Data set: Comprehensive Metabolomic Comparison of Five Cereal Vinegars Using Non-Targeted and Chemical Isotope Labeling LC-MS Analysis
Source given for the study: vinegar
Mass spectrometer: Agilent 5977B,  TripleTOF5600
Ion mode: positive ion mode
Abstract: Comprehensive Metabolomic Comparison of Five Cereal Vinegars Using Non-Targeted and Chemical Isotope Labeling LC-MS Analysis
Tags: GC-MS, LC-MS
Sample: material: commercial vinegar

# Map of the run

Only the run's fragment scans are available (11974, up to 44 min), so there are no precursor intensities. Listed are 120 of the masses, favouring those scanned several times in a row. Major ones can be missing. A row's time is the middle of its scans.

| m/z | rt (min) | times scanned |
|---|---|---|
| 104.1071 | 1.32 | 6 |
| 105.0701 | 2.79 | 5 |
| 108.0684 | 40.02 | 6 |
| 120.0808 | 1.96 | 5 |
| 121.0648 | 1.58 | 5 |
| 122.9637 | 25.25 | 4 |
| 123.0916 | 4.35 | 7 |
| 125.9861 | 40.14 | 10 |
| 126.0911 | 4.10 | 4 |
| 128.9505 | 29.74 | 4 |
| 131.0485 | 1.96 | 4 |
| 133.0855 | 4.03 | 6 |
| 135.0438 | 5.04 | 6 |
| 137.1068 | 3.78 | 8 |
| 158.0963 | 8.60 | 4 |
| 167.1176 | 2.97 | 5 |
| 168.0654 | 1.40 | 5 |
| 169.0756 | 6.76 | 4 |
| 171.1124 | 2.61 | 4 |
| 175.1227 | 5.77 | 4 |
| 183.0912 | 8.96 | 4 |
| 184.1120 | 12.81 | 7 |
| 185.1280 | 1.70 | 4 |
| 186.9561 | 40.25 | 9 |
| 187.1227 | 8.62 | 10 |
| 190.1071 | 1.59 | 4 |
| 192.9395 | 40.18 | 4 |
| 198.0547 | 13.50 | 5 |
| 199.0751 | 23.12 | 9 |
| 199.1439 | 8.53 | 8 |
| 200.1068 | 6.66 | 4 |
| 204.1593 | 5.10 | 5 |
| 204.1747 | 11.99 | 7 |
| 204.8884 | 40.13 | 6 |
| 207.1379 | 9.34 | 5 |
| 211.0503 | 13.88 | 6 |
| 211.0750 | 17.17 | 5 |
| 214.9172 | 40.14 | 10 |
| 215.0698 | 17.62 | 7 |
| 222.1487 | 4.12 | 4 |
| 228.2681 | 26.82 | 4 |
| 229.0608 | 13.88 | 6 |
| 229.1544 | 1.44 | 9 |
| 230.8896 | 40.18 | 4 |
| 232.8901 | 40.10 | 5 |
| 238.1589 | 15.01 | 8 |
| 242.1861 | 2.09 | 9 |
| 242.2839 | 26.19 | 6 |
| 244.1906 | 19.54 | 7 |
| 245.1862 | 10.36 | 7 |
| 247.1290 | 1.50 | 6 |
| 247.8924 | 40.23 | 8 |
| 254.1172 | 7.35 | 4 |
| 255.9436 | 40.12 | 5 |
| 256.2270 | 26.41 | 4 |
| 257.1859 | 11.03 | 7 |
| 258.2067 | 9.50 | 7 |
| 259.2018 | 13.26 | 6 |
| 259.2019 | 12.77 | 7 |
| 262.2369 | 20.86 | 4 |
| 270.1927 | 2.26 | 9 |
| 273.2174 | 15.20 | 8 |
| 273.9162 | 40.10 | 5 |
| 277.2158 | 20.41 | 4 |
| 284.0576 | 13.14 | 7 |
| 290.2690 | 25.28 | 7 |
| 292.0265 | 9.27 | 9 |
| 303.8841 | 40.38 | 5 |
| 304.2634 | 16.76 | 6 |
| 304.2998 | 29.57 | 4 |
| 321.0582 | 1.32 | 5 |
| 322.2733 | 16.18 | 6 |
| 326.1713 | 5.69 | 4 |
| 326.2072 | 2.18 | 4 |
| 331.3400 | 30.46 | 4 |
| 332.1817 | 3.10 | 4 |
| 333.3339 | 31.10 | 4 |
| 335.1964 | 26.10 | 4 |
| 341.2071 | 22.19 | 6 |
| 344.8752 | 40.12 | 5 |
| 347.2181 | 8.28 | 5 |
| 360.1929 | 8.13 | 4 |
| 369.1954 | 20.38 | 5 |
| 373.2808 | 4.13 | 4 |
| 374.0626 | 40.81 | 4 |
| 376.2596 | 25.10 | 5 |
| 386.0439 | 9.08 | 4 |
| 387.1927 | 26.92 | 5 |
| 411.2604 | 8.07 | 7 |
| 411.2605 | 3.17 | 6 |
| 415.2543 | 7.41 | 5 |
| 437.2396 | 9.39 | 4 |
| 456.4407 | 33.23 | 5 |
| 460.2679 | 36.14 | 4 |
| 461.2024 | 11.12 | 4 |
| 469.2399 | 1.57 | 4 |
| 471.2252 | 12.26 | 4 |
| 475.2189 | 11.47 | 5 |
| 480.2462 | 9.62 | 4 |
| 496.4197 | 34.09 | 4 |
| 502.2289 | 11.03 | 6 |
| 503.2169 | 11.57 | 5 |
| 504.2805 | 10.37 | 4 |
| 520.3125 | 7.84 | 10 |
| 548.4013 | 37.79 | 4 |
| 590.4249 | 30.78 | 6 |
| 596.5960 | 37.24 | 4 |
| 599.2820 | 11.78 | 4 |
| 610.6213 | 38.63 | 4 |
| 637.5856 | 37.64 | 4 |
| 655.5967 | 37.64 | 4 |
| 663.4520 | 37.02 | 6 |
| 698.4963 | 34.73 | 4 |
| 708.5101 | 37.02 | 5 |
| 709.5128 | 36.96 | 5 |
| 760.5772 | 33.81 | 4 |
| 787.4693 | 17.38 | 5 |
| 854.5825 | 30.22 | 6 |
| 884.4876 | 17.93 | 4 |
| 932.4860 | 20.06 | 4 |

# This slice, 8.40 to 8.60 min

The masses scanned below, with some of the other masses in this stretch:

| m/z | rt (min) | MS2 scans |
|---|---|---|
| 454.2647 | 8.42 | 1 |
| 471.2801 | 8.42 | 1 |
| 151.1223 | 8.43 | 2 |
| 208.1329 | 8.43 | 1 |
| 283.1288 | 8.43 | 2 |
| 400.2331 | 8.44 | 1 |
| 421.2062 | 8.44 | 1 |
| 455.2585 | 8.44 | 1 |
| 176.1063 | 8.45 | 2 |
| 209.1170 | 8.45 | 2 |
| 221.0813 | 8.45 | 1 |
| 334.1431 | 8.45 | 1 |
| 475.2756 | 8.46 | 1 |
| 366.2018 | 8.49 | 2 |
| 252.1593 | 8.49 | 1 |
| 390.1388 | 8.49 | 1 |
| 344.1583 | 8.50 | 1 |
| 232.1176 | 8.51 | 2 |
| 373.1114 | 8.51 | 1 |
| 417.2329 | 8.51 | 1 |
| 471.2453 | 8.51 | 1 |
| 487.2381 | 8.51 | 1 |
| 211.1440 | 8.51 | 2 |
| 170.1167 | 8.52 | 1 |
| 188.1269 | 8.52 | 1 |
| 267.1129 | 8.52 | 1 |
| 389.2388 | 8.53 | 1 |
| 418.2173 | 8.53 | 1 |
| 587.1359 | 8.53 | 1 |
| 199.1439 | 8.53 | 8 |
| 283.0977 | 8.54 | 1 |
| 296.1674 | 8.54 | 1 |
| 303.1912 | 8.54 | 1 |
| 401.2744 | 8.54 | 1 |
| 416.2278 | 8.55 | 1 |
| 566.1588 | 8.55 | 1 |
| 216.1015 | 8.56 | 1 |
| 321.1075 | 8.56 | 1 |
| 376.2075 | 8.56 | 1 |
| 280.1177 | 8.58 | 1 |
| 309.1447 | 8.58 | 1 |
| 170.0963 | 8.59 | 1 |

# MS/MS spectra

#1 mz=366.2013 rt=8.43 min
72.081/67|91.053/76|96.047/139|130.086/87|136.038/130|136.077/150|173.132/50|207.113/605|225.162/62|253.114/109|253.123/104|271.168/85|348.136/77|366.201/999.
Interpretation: C18H28N3O5+; most likely C18H27N3O5 as [M+H]+. No structure assigned. Confidence 0.91. Class: Polypeptides. This scan alone may not settle the call.
Annotated peaks: 72.081 = C4H10N+ | 91.053 = C7H7+ | 130.086 = C6H12NO2+ | 173.132 = C13H17+ | 207.113 = C11H15N2O2+ | 253.123 = C17H17O2+ | 366.201 = precursor
Possible structures for C18H27N3O5 [M+H]+ (probability): Thr-Val-Phe, CC(C)C(NC(=O)C(N)C(C)O)C(=O)NC(Cc1ccccc1)C(=O)O 47% | none of these 53%

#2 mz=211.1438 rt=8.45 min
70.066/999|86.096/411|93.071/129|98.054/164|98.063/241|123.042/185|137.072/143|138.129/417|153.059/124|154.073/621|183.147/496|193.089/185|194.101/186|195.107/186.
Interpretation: Low-mass fragments fit 138.129 C9H16N+, 93.071 C7H9+, 86.096 C5H12N+, 70.066 C4H8N+.

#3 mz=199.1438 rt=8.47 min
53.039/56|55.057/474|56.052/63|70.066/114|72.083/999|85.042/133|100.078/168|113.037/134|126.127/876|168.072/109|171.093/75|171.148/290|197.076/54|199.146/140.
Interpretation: Low-mass fragments fit 126.127 C8H16N+, 70.066 C4H8N+, 53.039 C4H5+.

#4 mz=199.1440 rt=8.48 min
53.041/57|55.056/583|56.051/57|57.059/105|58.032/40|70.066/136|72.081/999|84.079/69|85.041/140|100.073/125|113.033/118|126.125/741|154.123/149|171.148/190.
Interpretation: Mass differences fit CH3NO to 154.123. Low-mass fragments fit 85.041 C3H5N2O+, 72.081 C4H10N+, 70.066 C4H8N+.

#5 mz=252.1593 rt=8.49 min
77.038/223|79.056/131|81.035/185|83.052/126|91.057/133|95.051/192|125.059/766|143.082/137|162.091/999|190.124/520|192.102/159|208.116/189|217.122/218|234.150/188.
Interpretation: C14H22NO3+; most likely C14H21NO3 as [M+H]+. No structure assigned. Confidence 0.79.
Annotated peaks: 77.038 = C6H5+ | 125.059 = C7H9O2+ | 162.091 = C10H12NO+ (loss of C4H10O2) | 190.124 = C12H16NO+ (loss of C2H6O2) | 192.102 = C11H14NO2+ (loss of C3H8O) | 217.122 = C14H17O2+ (loss of H2O + NH3) | 234.150 = C14H20NO2+ (loss of H2O)
Possible structures for C14H21NO3 [M+H]+ (probability): (2,3-dimethoxyphenyl)-piperidin-4-ylmethanol, COc1cccc(C(O)C2CCNCC2)c1OC 15% | none of these 85%

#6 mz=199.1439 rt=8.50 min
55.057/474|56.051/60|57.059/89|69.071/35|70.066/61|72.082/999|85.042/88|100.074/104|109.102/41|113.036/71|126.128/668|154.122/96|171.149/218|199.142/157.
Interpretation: Ion formula probably C10H19N2O2+. May be an in-source fragment. Much of the strong signal is not assigned to this ion.

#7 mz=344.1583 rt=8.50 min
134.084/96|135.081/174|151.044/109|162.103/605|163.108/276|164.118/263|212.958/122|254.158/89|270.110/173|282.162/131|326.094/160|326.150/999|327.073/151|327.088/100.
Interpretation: Mass differences fit H2O to 326.150. Formula candidates: C16H21F3N3O2+, score 0.68; C18H22N3O4+, score 0.29. The first would be C16H20F3N3O2 as [M+H]+. Under C16H21F3N3O2+: assigned ions: 326.150 C16H19F3N3O+, 282.162 C14H21FN3O2+, 270.110 C14H15F3NO+, 164.118 C9H14N3+, 135.081 C9H11O+.

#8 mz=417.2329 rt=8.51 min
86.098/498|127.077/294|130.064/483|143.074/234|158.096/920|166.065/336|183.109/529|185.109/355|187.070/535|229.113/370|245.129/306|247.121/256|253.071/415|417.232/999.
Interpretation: Ion formula probably C18H33N4O7+. Another ion of the same compound would help confirm this. Confidence 0.78.
Annotated peaks: 127.077 = C7H11O2+ | 143.074 = C10H9N+• | 158.096 = C11H12N+ | 166.065 = C12H8N+ | 183.109 = C4H15N4O4+ | 185.109 = C12H13N2+ | 187.070 = C7H11N2O4+ | 229.113 = C5H17N4O6+ | 417.232 = precursor

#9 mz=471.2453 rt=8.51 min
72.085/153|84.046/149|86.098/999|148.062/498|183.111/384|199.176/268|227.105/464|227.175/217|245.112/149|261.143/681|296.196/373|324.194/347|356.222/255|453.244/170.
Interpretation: The ion is C21H35N4O8+. Confidence 0.97. Class: Polypeptides.
Annotated peaks: 86.098 = C5H12N+ | 148.062 = C5H10NO4+ | 227.175 = C12H23N2O2+ | 245.112 = C10H17N2O5+ | 261.143 = C11H21N2O5+ | 296.196 = C15H26N3O3+

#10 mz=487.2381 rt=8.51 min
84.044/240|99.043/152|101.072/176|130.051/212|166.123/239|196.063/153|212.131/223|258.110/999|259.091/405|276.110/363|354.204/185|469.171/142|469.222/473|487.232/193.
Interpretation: Ion formula probably C21H35N4O9+. The call may need more than this one scan. Confidence 0.60.
Annotated peaks: 84.044 = C4H6NO+ | 130.051 = C5H8NO3+ | 166.123 = C10H16NO+ | 196.063 = C12H8N2O+• | 212.131 = C14H16N2+• | 276.110 = C11H18NO7+ | 354.204 = C17H28N3O5+

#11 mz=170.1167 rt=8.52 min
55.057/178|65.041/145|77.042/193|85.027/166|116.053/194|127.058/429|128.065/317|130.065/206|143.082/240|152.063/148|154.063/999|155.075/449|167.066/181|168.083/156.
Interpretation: Ion formula probably C9H16NO2+. Much of the strong signal is not assigned to this ion.

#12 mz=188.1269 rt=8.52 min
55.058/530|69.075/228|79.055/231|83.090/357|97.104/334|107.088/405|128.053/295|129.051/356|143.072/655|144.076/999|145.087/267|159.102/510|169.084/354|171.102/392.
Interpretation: Ion formula probably C12H15N2+. What was isolated is the M+1 isotope of that ion.

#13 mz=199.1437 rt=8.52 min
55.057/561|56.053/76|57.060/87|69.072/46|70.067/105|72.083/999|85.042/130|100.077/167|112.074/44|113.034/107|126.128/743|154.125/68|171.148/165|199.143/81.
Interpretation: Ion formula probably C10H19N2O2+. May be an in-source fragment. Much of the strong signal is not assigned to this ion.

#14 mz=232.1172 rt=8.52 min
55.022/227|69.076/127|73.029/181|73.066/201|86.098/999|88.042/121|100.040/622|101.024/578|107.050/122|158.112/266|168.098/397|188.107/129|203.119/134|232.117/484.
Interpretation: C10H18NO5+; most likely C10H17NO5 as [M+H]+. No structure assigned. Much of the strong signal is not assigned to this ion.

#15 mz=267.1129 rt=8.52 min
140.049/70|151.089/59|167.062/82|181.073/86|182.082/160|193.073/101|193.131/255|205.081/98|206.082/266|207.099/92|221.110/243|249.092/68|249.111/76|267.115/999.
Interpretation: C16H15N2O2+; most likely C16H14N2O2 as [M+H]+. No structure assigned.

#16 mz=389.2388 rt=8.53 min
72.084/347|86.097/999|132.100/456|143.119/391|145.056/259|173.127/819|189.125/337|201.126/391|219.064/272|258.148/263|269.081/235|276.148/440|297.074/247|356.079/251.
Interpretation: Ion formula probably C17H33N4O6+.

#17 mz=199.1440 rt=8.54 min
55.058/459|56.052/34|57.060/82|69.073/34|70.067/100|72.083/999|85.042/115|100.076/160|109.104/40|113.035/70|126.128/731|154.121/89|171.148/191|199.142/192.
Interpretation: Low-mass fragments fit 126.128 C8H16N+, 100.076 C5H10NO+.

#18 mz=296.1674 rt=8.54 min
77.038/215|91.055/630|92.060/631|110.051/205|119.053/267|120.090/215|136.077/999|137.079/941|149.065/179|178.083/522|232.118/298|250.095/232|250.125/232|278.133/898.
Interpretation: Low-mass fragments fit 136.077 C8H10NO+, 91.055 C7H7+.

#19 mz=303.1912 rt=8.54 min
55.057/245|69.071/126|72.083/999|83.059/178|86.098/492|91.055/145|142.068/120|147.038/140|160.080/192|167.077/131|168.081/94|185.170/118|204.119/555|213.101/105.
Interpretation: Low-mass fragments fit 91.055 C7H7+, 86.098 C5H12N+, 69.071 C5H9+.

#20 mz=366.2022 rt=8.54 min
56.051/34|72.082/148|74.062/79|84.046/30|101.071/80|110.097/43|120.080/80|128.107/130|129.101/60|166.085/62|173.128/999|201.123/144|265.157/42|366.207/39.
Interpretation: [M+H]+ of C18H27N3O5; a weak lead is Thr-Val-Phe, CC(C)C(NC(=O)C(N)C(C)O)C(=O)NC(Cc1ccccc1)C(=O)O or something close to it. Confidence 0.53. Class: Polypeptides.
Annotated peaks: 101.071 = C4H9N2O+ | 110.097 = C7H12N+ | 120.080 = C8H10N+ | 128.107 = C7H14NO+ | 129.101 = C6H13N2O+ | 173.128 = C8H17N2O2+ | 201.123 = C9H17N2O3+ | 366.207 = precursor

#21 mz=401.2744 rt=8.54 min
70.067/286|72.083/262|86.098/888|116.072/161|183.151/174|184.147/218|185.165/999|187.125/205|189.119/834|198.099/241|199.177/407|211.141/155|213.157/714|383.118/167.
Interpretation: C19H37N4O5+; most likely C19H36N4O5 as [M+H]+. No structure assigned.

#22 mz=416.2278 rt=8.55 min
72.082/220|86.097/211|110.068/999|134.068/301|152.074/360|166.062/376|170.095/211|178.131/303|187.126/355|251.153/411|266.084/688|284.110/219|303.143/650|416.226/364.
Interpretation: Ion formula probably C21H30N5O4+.

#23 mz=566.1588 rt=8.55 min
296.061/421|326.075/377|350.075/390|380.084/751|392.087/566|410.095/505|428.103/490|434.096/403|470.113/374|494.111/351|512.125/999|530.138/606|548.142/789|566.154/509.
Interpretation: Ion formula probably C26H29O14+. What was isolated is the M+1 isotope of that ion.

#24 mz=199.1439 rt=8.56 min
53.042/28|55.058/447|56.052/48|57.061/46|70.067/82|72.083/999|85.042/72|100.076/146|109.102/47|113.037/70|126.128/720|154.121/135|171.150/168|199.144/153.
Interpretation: Ion formula probably C10H19N2O2+. May be an in-source fragment. Much of the strong signal is not assigned to this ion.

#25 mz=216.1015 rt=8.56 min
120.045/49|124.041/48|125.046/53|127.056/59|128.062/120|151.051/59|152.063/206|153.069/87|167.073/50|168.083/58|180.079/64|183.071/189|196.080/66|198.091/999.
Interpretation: Mass differences fit H2O to 198.091. Formula candidates: C13H14NO2+, score 0.96. The first would be C13H13NO2 as [M+H]+. Under C13H14NO2+: assigned product ions: 198.091 C13H12NO+, 153.069 C12H9+, 120.045 C7H6NO+.

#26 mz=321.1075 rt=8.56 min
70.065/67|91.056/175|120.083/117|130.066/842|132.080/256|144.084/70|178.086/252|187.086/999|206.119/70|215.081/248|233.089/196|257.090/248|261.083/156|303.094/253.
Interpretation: C15H17N2O6+; most likely C15H16N2O6 as [M+H]+. No structure assigned. Confidence 0.83.
Annotated peaks: 70.065 = C4H8N+ | 130.066 = C9H8N+ | 132.080 = C9H10N+ | 178.086 = C10H12NO2+ | 187.086 = C11H11N2O+ | 206.119 = C12H16NO2+ | 215.081 = C12H11N2O2+ | 257.090 = C11H15NO6+•

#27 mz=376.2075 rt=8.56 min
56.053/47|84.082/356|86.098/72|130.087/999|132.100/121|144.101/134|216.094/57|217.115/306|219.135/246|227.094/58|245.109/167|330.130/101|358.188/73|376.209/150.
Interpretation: Low-mass fragments fit 86.098 C5H12N+, 84.082 C5H10N+.

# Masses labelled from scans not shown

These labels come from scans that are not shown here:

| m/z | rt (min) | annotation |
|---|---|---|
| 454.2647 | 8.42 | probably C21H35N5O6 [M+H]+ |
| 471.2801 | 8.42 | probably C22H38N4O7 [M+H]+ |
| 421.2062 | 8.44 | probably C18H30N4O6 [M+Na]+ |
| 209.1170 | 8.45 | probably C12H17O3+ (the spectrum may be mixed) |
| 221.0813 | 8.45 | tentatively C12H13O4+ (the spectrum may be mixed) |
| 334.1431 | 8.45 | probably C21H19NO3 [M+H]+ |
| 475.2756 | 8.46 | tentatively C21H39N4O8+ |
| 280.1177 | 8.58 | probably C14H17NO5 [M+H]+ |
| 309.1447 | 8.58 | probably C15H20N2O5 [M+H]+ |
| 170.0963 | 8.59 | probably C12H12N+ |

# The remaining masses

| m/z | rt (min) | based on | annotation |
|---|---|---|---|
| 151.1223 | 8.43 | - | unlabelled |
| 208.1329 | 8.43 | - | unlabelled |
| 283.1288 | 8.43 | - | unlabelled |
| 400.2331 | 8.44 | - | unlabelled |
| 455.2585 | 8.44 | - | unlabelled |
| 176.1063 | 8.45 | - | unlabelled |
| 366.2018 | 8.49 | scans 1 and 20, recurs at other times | tentatively Thr-Val-Phe or an isomer, C18H27N3O5 [M+H]+ (perhaps background, or a peak's tail) |
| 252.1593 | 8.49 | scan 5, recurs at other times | probably C14H21NO3 [M+H]+ (perhaps background, or a peak's tail) |
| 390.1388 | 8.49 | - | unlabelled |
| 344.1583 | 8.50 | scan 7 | unlabelled |
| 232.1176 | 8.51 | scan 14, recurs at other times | probably C10H17NO5 [M+H]+ (the spectrum may be mixed) (perhaps background, or a peak's tail) |
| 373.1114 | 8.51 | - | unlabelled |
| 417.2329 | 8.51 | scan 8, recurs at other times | tentatively C18H33N4O7+ (perhaps background, or a peak's tail) |
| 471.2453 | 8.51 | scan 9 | C21H35N4O8+ |
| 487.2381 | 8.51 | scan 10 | tentatively C21H35N4O9+ |
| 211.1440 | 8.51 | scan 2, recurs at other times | unlabelled (perhaps background, or a peak's tail) |
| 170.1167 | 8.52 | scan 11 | tentatively C9H16NO2+ (the spectrum may be mixed) |
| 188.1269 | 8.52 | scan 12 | perhaps an isotope peak of C12H15N2+ |
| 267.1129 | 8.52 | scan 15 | probably C16H14N2O2 [M+H]+ |
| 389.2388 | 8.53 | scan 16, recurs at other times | tentatively C17H33N4O6+ (perhaps background, or a peak's tail) |
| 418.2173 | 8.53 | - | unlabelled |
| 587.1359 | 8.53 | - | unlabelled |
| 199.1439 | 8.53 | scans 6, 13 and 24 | tentatively C10H19N2O2+ (the spectrum may be mixed) |
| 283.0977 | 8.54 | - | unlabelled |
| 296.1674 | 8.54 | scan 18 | unlabelled |
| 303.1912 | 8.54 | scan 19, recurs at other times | unlabelled (perhaps background, or a peak's tail) |
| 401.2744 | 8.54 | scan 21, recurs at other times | probably C19H36N4O5 [M+H]+ (perhaps background, or a peak's tail) |
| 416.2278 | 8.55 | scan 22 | tentatively C21H30N5O4+ |
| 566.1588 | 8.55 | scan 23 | perhaps an isotope peak of C26H29O14+ |
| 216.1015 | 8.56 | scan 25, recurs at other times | unlabelled (perhaps background, or a peak's tail) |
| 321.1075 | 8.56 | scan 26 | probably C15H16N2O6 [M+H]+ |
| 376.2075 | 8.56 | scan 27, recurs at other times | unlabelled (perhaps background, or a peak's tail) |